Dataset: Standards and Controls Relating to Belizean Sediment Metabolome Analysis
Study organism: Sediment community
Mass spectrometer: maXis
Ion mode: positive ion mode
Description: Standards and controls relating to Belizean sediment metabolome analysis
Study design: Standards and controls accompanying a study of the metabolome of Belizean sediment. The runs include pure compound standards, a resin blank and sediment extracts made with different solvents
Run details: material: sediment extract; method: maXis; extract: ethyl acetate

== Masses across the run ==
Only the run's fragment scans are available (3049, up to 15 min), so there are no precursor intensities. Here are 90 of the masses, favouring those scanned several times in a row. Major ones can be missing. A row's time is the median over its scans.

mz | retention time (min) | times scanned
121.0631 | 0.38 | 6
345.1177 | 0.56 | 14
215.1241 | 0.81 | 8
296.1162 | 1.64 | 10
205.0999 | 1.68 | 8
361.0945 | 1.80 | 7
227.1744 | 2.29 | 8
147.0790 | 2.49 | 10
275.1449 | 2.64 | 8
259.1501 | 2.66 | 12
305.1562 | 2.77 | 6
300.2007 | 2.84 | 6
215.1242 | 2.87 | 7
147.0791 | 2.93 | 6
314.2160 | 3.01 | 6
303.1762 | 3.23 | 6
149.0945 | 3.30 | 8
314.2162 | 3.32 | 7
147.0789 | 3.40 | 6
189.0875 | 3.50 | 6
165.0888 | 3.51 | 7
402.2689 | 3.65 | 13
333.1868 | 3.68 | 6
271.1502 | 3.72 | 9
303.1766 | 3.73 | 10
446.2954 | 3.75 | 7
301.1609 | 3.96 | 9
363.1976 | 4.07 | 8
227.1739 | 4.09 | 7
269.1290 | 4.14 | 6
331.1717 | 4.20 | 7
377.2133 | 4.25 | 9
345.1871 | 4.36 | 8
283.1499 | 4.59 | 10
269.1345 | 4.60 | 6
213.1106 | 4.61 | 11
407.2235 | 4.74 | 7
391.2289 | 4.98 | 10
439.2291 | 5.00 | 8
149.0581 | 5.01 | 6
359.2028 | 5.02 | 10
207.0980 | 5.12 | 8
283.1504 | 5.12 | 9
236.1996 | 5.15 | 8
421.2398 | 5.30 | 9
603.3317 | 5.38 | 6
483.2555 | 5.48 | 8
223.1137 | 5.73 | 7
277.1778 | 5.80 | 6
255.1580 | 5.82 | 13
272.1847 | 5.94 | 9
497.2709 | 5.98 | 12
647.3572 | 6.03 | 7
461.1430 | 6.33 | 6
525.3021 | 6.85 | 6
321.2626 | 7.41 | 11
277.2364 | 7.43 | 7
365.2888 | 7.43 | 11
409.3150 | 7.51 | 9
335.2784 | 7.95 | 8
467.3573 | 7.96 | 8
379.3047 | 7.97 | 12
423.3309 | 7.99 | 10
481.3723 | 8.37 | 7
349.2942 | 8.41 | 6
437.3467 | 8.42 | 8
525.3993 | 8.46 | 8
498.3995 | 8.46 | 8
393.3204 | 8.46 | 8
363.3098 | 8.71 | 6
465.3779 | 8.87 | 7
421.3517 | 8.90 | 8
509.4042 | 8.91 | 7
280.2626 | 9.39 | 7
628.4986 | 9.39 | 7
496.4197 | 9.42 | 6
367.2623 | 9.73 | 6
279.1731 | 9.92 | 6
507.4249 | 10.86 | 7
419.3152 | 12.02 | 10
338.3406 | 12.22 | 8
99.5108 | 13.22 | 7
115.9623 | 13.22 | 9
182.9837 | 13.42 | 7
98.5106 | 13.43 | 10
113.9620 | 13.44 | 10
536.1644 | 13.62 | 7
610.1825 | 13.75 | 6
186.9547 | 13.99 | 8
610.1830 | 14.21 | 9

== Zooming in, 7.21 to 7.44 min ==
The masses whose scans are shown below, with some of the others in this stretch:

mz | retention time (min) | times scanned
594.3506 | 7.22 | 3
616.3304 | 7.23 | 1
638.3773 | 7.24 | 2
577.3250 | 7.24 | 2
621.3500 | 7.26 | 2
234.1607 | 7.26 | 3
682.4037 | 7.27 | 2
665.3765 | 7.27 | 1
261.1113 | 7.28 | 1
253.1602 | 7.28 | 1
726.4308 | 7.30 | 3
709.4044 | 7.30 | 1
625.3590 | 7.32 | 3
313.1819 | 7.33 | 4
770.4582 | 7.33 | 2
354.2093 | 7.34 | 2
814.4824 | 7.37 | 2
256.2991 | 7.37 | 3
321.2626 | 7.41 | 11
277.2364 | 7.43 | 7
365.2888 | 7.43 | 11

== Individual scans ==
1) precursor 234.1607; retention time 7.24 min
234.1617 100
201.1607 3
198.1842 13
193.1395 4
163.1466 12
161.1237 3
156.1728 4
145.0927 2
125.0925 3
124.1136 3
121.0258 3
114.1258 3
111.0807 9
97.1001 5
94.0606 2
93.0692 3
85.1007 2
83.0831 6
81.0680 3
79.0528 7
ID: Losses from the precursor: HCl to 198.1842. Fragments with one fitting formula: 163.1466 C12H19+, 97.1001 C7H13+, 93.0692 C7H9+, 85.1007 C6H13+.

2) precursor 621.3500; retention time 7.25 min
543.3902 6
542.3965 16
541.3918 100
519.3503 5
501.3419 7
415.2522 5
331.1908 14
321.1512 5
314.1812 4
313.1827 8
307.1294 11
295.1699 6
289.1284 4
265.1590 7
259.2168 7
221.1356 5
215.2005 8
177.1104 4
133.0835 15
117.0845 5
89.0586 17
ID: Losses from the precursor: SO3 to 541.3918. Fragments with one fitting formula: 89.0586 C4H9O2+. Possible markers: 89.0586 (polyethylene glycol unit).

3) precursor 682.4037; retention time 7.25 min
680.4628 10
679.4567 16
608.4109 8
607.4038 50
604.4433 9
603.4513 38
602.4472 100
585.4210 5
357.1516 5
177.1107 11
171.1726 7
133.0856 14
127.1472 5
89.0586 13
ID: Fragments with one fitting formula: 133.0856 C6H13O3+, 89.0586 C4H9O2+.

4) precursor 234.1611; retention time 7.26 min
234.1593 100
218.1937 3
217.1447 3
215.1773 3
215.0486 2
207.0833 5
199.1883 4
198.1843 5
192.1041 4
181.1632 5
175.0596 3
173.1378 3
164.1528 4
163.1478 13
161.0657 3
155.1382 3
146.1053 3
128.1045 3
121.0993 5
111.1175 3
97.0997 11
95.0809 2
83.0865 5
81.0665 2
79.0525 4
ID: Losses from the precursor: HCl to 198.1843.

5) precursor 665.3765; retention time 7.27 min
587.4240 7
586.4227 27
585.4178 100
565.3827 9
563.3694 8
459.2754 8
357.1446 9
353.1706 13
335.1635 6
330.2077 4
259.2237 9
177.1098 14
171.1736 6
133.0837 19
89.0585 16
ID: Losses from the precursor: SO3 to 585.4178. Fragments with one fitting formula: 171.1736 C11H23O+, 89.0585 C4H9O2+. Possible markers: 89.0585 (polyethylene glycol unit).

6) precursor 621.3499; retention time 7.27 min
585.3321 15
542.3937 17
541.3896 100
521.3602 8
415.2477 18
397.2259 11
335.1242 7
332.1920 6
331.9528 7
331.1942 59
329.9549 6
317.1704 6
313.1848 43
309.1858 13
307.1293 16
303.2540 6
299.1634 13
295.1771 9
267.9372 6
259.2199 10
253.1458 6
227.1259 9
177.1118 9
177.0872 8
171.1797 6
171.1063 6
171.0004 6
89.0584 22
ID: Losses from the precursor: SO3 to 541.3896. Fragments with one fitting formula: 89.0584 C4H9O2+. Possible markers: 89.0584 (polyethylene glycol unit).

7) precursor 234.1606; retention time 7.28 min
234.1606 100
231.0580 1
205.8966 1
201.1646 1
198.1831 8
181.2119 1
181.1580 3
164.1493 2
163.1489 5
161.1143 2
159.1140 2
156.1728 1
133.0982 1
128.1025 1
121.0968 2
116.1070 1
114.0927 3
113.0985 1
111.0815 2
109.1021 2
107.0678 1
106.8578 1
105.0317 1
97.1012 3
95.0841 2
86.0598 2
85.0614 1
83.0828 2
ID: Losses from the precursor: HCl to 198.1831. Fragments with one fitting formula: 86.0598 C4H8NO+.

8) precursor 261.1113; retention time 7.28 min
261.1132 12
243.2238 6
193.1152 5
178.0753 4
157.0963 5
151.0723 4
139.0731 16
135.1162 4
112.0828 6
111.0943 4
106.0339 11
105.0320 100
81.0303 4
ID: Tentative composition C15H17O4+. Estimated probability 0.72.
Assigned peaks: 105.0320 = C7H5O+; 261.1132 = precursor

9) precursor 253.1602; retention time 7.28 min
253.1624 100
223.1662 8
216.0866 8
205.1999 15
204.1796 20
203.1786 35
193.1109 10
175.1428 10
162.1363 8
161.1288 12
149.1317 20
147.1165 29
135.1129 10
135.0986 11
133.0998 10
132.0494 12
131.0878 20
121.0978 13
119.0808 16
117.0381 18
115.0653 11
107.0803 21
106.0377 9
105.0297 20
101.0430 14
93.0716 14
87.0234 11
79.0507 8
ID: Fragments with one fitting formula: 149.1317 C11H17+, 147.1165 C11H15+, 133.0998 C10H13+.

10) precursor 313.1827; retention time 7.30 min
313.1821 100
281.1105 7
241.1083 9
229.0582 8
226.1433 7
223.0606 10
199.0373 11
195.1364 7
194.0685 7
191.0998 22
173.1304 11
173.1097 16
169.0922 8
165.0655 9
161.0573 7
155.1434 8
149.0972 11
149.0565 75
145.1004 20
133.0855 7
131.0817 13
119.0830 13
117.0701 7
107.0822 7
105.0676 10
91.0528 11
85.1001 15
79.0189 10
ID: Fragments with one fitting formula: 133.0855 C6H13O3+, 85.1001 C6H13+.

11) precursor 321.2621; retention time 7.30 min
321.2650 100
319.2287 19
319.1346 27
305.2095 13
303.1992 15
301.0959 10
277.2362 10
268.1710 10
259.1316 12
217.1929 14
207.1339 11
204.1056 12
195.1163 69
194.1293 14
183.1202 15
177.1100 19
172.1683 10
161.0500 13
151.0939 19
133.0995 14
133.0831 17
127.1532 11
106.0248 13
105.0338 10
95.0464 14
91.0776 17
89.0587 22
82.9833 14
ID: Fragments with one fitting formula: 172.1683 C10H22NO+, 89.0587 C4H9O2+. Possible markers: 89.0587 (polyethylene glycol unit).

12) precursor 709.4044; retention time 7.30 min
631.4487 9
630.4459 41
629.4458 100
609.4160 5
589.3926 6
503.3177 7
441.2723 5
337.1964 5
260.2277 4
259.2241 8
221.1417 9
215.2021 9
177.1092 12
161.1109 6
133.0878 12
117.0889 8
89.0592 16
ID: Losses from the precursor: SO3 to 629.4458. Fragments with one fitting formula: 89.0592 C4H9O2+. Possible markers: 89.0592 (polyethylene glycol unit).

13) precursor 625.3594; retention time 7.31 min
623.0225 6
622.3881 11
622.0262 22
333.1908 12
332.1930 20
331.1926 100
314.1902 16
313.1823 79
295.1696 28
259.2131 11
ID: Tentative composition C34H57O6S2+. Estimated probability 0.89. Class: Benzene and substituted derivatives.
Assigned peaks: 295.1696 = C17H27O2S+; 313.1823 = C17H29O3S+; 331.1926 = C17H31O4S+; 333.1908 = C17H33O2S2+

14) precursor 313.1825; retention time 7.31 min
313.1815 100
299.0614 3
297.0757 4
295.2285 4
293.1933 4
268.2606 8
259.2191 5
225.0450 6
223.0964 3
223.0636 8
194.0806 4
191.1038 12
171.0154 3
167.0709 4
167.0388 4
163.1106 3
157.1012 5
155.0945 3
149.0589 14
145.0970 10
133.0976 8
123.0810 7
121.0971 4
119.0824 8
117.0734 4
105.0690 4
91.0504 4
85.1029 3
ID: Fragments with one fitting formula: 163.1106 C11H15O+, 105.0690 C8H9+.

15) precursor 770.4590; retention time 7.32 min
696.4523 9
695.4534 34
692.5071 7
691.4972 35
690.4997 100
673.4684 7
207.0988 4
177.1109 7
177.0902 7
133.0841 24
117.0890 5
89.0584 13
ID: Losses from the precursor: SO3 to 690.4997. Fragments with one fitting formula: 89.0584 C4H9O2+.

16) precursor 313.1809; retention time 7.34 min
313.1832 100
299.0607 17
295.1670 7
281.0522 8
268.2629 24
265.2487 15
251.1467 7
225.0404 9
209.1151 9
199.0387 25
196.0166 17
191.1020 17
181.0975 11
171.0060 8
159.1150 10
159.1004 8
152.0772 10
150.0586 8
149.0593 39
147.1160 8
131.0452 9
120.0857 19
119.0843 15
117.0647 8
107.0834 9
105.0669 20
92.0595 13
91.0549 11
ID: Fragments with one fitting formula: 159.1004 C8H15O3+, 147.1160 C11H15+, 119.0843 C9H11+.

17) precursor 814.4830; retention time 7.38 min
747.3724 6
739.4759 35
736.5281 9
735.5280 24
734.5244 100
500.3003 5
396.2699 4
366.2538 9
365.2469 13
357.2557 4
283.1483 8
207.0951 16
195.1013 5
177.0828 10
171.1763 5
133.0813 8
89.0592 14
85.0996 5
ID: Losses from the precursor: SO3 to 734.5244. Fragments with one fitting formula: 89.0592 C4H9O2+.

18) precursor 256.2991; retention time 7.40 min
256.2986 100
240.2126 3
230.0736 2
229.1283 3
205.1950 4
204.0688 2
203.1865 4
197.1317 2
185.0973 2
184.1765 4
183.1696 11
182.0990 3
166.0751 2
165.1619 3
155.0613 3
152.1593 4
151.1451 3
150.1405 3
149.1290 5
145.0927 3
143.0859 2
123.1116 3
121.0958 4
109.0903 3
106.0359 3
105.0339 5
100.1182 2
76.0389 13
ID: Tentative composition C17H38N+.

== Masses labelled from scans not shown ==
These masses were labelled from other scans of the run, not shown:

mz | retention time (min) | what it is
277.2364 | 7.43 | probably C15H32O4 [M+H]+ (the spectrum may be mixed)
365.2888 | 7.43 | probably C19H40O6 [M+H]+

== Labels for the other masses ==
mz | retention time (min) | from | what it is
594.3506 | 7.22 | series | likely an ethoxylated polymer, in a series with steps of C2H4O
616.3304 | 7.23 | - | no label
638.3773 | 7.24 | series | likely an ethoxylated polymer, in a series with steps of C2H4O
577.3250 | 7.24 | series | likely an ethoxylated polymer, in a series with steps of C2H4O
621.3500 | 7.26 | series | likely an ethoxylated polymer, in a series with steps of C2H4O
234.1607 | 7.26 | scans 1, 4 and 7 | no label
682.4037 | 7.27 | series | likely an ethoxylated polymer, in a series with steps of C2H4O
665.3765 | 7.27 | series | likely an ethoxylated polymer, in a series with steps of C2H4O
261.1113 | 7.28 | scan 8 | tentatively C15H17O4+
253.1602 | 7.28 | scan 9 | no label
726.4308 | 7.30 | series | likely an ethoxylated polymer, in a series with steps of C2H4O
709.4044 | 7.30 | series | likely an ethoxylated polymer, in a series with steps of C2H4O
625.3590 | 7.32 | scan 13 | tentatively C34H57O6S2+
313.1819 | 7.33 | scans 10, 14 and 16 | no label
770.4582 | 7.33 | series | likely an ethoxylated polymer, in a series with steps of C2H4O
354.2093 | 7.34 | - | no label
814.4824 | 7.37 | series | likely an ethoxylated polymer, in a series with steps of C2H4O
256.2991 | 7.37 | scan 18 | tentatively C17H38N+
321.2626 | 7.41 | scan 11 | no label